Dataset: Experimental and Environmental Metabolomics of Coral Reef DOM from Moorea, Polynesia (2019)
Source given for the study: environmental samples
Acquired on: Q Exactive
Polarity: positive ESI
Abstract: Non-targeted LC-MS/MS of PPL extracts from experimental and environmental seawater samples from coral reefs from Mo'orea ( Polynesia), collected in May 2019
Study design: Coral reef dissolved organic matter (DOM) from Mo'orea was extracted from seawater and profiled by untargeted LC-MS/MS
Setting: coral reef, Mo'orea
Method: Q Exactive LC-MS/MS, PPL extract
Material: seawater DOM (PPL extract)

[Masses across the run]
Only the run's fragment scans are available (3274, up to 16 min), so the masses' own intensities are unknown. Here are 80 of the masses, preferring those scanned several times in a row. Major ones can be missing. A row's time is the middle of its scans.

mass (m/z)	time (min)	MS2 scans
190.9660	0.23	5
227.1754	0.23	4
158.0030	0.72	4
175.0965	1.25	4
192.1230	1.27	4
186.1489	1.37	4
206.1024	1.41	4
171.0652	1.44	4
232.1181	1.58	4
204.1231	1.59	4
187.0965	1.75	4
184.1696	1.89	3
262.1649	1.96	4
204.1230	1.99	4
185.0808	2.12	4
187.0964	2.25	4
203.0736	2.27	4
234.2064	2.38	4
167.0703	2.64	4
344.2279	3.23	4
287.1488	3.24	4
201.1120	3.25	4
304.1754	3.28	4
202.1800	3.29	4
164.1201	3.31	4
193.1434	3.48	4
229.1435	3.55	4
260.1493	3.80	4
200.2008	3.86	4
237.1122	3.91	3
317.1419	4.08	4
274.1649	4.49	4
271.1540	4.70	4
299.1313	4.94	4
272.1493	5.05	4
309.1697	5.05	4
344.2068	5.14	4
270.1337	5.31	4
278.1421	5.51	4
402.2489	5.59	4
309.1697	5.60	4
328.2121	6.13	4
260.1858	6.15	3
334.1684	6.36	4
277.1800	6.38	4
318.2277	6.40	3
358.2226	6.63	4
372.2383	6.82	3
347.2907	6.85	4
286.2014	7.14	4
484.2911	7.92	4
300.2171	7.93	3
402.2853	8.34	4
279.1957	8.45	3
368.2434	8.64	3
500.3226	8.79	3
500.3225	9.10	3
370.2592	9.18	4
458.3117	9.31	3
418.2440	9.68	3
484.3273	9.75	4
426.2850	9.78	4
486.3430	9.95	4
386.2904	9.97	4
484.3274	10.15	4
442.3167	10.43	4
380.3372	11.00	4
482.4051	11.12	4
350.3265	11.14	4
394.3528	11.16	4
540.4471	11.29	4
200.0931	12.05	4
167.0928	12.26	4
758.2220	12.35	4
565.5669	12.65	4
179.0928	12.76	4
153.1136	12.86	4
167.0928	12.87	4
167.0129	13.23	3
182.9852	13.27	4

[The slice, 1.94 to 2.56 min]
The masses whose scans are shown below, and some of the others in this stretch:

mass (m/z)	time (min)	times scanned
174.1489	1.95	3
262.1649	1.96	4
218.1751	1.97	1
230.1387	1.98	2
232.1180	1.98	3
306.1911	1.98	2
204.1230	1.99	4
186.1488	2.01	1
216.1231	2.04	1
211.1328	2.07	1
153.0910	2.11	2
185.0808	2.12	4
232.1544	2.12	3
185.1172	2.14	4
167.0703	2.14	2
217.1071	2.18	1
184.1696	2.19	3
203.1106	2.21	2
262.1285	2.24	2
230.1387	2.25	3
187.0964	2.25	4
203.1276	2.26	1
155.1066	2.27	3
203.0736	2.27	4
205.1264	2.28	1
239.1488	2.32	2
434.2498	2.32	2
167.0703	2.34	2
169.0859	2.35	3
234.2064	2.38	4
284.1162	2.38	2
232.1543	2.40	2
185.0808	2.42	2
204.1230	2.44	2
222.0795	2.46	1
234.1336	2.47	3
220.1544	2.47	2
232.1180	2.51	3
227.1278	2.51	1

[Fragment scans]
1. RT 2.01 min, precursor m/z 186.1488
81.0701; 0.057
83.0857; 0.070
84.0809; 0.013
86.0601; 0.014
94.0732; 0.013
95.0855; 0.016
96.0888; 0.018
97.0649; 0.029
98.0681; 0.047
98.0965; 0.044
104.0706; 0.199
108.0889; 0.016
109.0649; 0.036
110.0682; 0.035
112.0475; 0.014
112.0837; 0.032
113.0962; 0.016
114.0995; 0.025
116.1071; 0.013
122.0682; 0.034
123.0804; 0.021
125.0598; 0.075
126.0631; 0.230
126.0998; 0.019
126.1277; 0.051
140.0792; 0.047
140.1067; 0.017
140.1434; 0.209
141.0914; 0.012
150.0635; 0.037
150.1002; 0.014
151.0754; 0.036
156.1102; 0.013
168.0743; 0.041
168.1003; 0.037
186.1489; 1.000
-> Likely formula C10H19NO2 ([M+H]+, ion C10H20NO2+).
Assigned peaks:
186.1489 C10H20NO2+ precursor
141.0914 C8H13O2+
140.1434 C9H18N+
140.1067 C8H14NO+
126.1277 C8H16N+
116.1071 C6H14NO+
113.0962 C7H13O+
109.0649 C7H9O+
104.0706 C4H10NO2+
98.0965 C6H12N+
97.0649 C6H9O+
95.0855 C7H11+
86.0601 C4H8NO+
84.0809 C5H10N+
83.0857 C6H11+
81.0701 C6H9+

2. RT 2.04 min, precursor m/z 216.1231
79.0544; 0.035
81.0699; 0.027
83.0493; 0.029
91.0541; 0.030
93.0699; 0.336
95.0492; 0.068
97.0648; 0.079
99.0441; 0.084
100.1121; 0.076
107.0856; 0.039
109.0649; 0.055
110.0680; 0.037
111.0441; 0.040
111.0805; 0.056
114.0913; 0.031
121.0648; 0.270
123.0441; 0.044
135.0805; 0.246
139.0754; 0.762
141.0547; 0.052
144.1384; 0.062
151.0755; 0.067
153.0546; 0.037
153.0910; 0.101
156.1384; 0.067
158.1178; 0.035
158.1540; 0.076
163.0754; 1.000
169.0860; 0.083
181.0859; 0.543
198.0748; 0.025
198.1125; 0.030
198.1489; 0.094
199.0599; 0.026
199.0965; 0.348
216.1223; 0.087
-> Ion formula C10H18NO4+; adduct and structure open.
Assigned peaks:
216.1223 C10H18NO4+ precursor
199.0965 C10H15O4+
181.0859 C10H13O3+
169.0860 C9H13O3+
163.0754 C10H11O2+
151.0755 C9H11O2+
141.0547 C7H9O3+
139.0754 C8H11O2+
123.0441 C7H7O2+
111.0805 C7H11O+
111.0441 C6H7O2+
109.0649 C7H9O+
99.0441 C5H7O2+
97.0648 C6H9O+
95.0492 C6H7O+
93.0699 C7H9+

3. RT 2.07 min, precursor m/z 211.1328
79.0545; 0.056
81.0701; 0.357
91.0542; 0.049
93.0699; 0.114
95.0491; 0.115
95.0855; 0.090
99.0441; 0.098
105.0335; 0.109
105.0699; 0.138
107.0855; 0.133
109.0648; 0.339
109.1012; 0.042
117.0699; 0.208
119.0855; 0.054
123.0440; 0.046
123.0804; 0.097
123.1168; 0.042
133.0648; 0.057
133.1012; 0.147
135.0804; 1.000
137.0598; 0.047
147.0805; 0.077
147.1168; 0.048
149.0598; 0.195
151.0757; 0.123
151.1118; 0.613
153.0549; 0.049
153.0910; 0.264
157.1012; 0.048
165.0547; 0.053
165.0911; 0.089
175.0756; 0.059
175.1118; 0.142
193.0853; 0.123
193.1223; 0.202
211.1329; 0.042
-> Likely formula C12H18O3 ([M+H]+, ion C12H19O3+).
Assigned peaks:
211.1329 C12H19O3+ precursor
193.1223 C12H17O2+
175.1118 C12H15O+
157.1012 C12H13+
153.0549 C8H9O3+
151.0757 C9H11O2+
149.0598 C9H9O2+
147.0805 C10H11O+
137.0598 C8H9O2+
133.0648 C9H9O+
123.1168 C9H15+
123.0440 C7H7O2+
119.0855 C9H11+
117.0699 C9H9+
109.1012 C8H13+
109.0648 C7H9O+
107.0855 C8H11+
105.0699 C8H9+
105.0335 C7H5O+
99.0441 C5H7O2+
95.0855 C7H11+
95.0491 C6H7O+
93.0699 C7H9+
91.0542 C7H7+
81.0701 C6H9+
79.0545 C6H7+

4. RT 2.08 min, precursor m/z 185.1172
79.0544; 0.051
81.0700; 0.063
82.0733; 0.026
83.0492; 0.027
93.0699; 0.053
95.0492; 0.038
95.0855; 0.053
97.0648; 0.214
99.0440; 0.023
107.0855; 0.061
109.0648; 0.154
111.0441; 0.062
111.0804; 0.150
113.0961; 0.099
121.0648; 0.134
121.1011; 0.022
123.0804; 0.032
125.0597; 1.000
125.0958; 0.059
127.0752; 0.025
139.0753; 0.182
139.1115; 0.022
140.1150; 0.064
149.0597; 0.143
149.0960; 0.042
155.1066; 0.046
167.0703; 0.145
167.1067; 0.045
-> Ion formula C10H17O3+; adduct and structure open.
Assigned peaks:
155.1066 C9H15O2+
139.0753 C8H11O2+
125.0597 C7H9O2+
113.0961 C7H13O+
111.0804 C7H11O+
111.0441 C6H7O2+
109.0648 C7H9O+
107.0855 C8H11+
97.0648 C6H9O+
95.0855 C7H11+
93.0699 C7H9+
81.0700 C6H9+
79.0544 C6H7+

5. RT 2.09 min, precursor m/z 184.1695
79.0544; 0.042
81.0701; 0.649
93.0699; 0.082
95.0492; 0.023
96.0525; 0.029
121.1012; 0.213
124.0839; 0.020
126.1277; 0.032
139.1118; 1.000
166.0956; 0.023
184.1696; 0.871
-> Ion formula C11H22NO+; adduct and structure open.
Assigned peaks:
184.1696 C11H22NO+ precursor
139.1118 C9H15O+
93.0699 C7H9+
81.0701 C6H9+
79.0544 C6H7+

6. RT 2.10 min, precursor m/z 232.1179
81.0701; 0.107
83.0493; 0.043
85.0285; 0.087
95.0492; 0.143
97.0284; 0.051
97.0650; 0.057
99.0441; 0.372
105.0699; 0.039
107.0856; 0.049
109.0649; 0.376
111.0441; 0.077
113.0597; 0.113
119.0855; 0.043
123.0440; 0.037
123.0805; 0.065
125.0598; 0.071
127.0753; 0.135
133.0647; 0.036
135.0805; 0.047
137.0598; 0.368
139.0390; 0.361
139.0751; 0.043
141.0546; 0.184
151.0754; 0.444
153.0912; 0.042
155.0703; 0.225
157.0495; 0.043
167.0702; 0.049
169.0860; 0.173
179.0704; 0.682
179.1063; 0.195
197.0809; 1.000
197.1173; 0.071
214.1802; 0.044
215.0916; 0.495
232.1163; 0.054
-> Likely formula C10H14O5 ([M+NH4]+, ion C10H18NO5+).
Assigned peaks:
232.1163 C10H18NO5+ precursor
215.0916 C10H15O5+
197.0809 C10H13O4+
179.0704 C10H11O3+
169.0860 C9H13O3+
167.0702 C9H11O3+
157.0495 C7H9O4+
155.0703 C8H11O3+
151.0754 C9H11O2+
141.0546 C7H9O3+
139.0751 C8H11O2+
139.0390 C7H7O3+
137.0598 C8H9O2+
125.0598 C7H9O2+
119.0855 C9H11+
113.0597 C6H9O2+
111.0441 C6H7O2+
109.0649 C7H9O+
107.0856 C8H11+
99.0441 C5H7O2+
97.0650 C6H9O+
97.0284 C5H5O2+
95.0492 C6H7O+
85.0285 C4H5O2+
83.0493 C5H7O+
81.0701 C6H9+

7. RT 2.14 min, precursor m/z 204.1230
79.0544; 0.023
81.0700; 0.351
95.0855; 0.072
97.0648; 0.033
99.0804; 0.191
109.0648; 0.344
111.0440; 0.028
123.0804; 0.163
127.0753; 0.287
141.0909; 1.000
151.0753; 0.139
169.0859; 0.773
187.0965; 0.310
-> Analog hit: gamma-Octanolactone | CCCCC1CCC(=O)O1 | [M+NH4]+ | delta +43.9898 | +CO2. That gives C9H14O4 ([M+NH4]+). Likely change: a carboxyl group added. The scaffold is a hypothesis.
Assigned peaks:
187.0965 C9H15O4+
169.0859 C9H13O3+
151.0753 C9H11O2+
141.0909 C8H13O2+
111.0440 C6H7O2+
81.0700 C6H9+
79.0544 C6H7+

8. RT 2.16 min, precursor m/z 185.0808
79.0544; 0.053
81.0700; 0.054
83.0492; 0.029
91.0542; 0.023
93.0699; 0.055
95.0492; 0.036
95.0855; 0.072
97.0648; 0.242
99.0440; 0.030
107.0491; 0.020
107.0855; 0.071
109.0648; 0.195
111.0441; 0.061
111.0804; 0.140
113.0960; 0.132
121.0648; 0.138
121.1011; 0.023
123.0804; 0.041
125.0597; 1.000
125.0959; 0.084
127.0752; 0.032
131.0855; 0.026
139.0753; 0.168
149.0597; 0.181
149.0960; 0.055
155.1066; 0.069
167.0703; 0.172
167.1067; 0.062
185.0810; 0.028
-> Ion formula C9H13O4+; adduct and structure open.
Assigned peaks:
185.0810 C9H13O4+ precursor
167.0703 C9H11O3+
149.0597 C9H9O2+
139.0753 C8H11O2+
125.0597 C7H9O2+
113.0960 C7H13O+
111.0804 C7H11O+
111.0441 C6H7O2+
109.0648 C7H9O+
107.0855 C8H11+
97.0648 C6H9O+
95.0855 C7H11+
93.0699 C7H9+
81.0700 C6H9+
79.0544 C6H7+

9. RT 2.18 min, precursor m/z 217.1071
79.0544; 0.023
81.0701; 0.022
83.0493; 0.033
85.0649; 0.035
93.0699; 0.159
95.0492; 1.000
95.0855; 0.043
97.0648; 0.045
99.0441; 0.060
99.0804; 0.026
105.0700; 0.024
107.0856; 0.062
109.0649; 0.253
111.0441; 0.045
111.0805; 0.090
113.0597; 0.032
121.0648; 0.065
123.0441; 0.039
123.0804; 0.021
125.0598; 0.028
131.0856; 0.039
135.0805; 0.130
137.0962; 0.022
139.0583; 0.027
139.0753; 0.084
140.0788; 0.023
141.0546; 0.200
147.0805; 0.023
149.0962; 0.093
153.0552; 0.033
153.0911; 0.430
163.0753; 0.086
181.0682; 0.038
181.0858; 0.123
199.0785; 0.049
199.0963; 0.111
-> Ion formula C10H17O5+; adduct and structure open.
Assigned peaks:
199.0963 C10H15O4+
181.0858 C10H13O3+
163.0753 C10H11O2+
141.0546 C7H9O3+
139.0753 C8H11O2+
111.0805 C7H11O+
111.0441 C6H7O2+
109.0649 C7H9O+
107.0856 C8H11+
99.0441 C5H7O2+
97.0648 C6H9O+
95.0855 C7H11+
95.0492 C6H7O+
93.0699 C7H9+

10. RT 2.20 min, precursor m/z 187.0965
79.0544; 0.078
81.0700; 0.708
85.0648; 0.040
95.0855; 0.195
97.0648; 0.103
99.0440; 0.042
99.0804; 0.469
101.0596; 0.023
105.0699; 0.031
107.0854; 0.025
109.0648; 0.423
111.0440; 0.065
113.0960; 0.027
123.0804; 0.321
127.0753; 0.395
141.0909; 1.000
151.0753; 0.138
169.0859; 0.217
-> Ion formula C9H15O4+; adduct and structure open.
Assigned peaks:
169.0859 C9H13O3+
151.0753 C9H11O2+
141.0909 C8H13O2+
111.0440 C6H7O2+
109.0648 C7H9O+
99.0804 C6H11O+
99.0440 C5H7O2+
97.0648 C6H9O+
95.0855 C7H11+
81.0700 C6H9+
79.0544 C6H7+

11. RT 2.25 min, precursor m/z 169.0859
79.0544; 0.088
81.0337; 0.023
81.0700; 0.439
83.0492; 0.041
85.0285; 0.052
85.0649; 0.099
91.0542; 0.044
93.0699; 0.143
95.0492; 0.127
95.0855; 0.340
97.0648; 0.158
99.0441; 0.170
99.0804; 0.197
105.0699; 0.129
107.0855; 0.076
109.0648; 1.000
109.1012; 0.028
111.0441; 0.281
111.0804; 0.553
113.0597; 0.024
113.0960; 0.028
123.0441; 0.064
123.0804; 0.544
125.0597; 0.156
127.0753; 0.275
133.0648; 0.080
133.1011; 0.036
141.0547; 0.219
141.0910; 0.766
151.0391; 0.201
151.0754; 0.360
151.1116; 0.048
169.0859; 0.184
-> Ion formula C9H13O3+; adduct and structure open.
Assigned peaks:
169.0859 C9H13O3+ precursor
151.0754 C9H11O2+
141.0910 C8H13O2+
141.0547 C7H9O3+
133.0648 C9H9O+
125.0597 C7H9O2+
123.0441 C7H7O2+
111.0804 C7H11O+
111.0441 C6H7O2+
109.0648 C7H9O+
107.0855 C8H11+
105.0699 C8H9+
99.0804 C6H11O+
99.0441 C5H7O2+
97.0648 C6H9O+
95.0855 C7H11+
95.0492 C6H7O+
93.0699 C7H9+
91.0542 C7H7+
85.0649 C5H9O+
85.0285 C4H5O2+
83.0492 C5H7O+
81.0700 C6H9+
79.0544 C6H7+

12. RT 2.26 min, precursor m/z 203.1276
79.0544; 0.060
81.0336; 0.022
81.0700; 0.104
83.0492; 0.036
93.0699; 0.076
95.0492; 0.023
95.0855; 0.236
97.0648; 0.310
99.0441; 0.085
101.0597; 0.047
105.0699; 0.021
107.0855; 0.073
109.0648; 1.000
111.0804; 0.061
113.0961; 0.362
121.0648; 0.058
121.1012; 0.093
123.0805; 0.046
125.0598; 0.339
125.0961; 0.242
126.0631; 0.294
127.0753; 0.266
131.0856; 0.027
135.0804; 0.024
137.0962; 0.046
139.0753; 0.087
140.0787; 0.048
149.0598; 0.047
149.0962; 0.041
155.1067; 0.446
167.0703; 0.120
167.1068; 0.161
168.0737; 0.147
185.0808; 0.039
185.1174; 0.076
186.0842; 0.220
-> Likely formula C10H18O4 ([M+H]+, ion C10H19O4+).
Assigned peaks:
185.1174 C10H17O3+
155.1067 C9H15O2+
139.0753 C8H11O2+
125.0598 C7H9O2+
113.0961 C7H13O+
111.0804 C7H11O+
109.0648 C7H9O+
107.0855 C8H11+
101.0597 C5H9O2+
99.0441 C5H7O2+
97.0648 C6H9O+
95.0855 C7H11+
93.0699 C7H9+
81.0700 C6H9+
79.0544 C6H7+

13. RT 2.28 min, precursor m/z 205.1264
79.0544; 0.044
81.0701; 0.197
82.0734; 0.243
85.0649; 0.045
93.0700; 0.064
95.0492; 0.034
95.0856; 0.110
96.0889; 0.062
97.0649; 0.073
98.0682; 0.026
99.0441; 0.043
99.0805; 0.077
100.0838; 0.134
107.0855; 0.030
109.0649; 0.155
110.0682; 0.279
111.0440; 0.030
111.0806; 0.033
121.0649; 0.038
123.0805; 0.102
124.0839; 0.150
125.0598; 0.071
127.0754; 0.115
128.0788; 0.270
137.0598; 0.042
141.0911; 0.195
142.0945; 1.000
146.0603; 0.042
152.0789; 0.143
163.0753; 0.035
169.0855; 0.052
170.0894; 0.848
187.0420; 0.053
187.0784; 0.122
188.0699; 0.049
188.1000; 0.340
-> Ion formula C9H18NO4+; adduct and structure open. The selected precursor is its M+1 isotope peak.

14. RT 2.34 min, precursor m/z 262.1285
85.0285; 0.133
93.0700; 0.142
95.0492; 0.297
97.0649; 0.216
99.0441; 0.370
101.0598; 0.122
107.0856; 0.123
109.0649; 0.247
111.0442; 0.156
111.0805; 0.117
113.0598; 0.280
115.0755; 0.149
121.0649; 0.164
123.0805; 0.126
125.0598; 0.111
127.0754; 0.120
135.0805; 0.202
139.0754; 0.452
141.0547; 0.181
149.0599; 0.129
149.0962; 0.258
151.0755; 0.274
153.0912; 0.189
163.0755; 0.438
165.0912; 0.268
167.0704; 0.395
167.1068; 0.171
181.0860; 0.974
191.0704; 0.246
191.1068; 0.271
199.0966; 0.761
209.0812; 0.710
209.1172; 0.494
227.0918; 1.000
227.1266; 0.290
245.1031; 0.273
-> Likely formula C11H16O6 ([M+NH4]+, ion C11H20NO6+).
Assigned peaks:
245.1031 C11H17O6+
227.0918 C11H15O5+
209.0812 C11H13O4+
199.0966 C10H15O4+
191.0704 C11H11O3+
181.0860 C10H13O3+
167.0704 C9H11O3+
163.0755 C10H11O2+
151.0755 C9H11O2+
149.0599 C9H9O2+
141.0547 C7H9O3+
139.0754 C8H11O2+
125.0598 C7H9O2+
115.0755 C6H11O2+
113.0598 C6H9O2+
111.0805 C7H11O+
111.0442 C6H7O2+
109.0649 C7H9O+
107.0856 C8H11+
101.0598 C5H9O2+
99.0441 C5H7O2+
97.0649 C6H9O+
95.0492 C6H7O+
93.0700 C7H9+
85.0285 C4H5O2+

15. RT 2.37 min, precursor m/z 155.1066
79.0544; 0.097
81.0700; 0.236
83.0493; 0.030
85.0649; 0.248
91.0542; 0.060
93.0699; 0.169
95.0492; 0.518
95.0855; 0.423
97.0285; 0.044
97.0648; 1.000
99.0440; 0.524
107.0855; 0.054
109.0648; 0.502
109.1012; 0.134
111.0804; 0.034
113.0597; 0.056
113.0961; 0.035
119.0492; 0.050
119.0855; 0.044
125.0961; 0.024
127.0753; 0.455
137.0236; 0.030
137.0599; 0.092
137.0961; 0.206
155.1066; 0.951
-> Ion formula C9H15O2+; adduct and structure open.
Assigned peaks:
155.1066 C9H15O2+ precursor
119.0855 C9H11+
113.0597 C6H9O2+
109.1012 C8H13+
109.0648 C7H9O+
107.0855 C8H11+
99.0440 C5H7O2+
97.0648 C6H9O+
97.0285 C5H5O2+
95.0855 C7H11+
95.0492 C6H7O+
93.0699 C7H9+
91.0542 C7H7+
85.0649 C5H9O+
81.0700 C6H9+
79.0544 C6H7+

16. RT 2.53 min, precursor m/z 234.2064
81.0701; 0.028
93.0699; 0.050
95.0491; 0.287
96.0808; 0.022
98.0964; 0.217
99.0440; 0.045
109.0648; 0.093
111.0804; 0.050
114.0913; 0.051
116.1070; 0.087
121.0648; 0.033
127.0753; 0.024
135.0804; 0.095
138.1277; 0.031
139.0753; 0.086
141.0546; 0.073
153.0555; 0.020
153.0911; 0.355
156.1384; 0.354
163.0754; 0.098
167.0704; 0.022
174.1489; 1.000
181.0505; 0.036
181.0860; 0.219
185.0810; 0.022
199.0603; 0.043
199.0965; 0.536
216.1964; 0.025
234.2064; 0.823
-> Likely formula C12H27NO3 ([M+H]+, ion C12H28NO3+).
Assigned peaks:
234.2064 C12H28NO3+ precursor
174.1489 C9H20NO2+
156.1384 C9H18NO+
116.1070 C6H14NO+
114.0913 C6H12NO+
111.0804 C7H11O+
109.0648 C7H9O+
99.0440 C5H7O2+
98.0964 C6H12N+
95.0491 C6H7O+
93.0699 C7H9+

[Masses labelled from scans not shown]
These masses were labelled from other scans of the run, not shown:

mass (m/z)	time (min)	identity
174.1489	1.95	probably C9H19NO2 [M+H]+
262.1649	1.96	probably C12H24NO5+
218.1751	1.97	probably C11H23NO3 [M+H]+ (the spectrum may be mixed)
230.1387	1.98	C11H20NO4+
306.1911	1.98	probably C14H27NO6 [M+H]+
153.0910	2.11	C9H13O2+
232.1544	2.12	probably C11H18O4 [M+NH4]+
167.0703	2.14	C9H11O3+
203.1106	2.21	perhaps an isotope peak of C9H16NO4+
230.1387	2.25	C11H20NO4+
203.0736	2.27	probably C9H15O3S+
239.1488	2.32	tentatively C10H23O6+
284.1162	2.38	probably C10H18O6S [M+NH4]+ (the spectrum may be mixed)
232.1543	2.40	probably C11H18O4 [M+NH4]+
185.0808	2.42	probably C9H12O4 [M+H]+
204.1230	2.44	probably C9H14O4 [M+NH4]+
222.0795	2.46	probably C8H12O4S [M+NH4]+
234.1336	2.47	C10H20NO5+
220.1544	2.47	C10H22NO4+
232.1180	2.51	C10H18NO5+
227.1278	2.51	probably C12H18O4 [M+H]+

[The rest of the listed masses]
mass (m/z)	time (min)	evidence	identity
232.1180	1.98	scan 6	probably C10H14O5 [M+NH4]+
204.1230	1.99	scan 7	probably C9H14O4 [M+NH4]+
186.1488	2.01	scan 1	probably C10H19NO2 [M+H]+
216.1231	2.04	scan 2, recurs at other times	C10H18NO4+ (perhaps background, or a peak's tail)
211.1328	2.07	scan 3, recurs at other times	probably C12H18O3 [M+H]+ (perhaps background, or a peak's tail)
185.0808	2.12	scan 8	C9H13O4+
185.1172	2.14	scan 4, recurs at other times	C10H17O3+ (perhaps background, or a peak's tail)
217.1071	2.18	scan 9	C10H17O5+
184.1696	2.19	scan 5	C11H22NO+
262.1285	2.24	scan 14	probably C11H16O6 [M+NH4]+
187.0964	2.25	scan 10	C9H15O4+
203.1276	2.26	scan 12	probably C10H18O4 [M+H]+
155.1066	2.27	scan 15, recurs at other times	C9H15O2+ (perhaps background, or a peak's tail)
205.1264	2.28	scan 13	perhaps an isotope peak of C9H18NO4+
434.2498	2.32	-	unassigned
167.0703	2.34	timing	probably [M+H-H2O]+ of the molecule that gives 185.0808 (C9H12O4)
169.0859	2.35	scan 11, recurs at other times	C9H13O3+ (perhaps background, or a peak's tail)
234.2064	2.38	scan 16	probably C12H27NO3 [M+H]+

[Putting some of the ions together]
- At 2.42 min, 2 masses probably come from one molecule, C9H12O4: 185.0808 [M+H]+ and 167.0703 [M+H-H2O]+.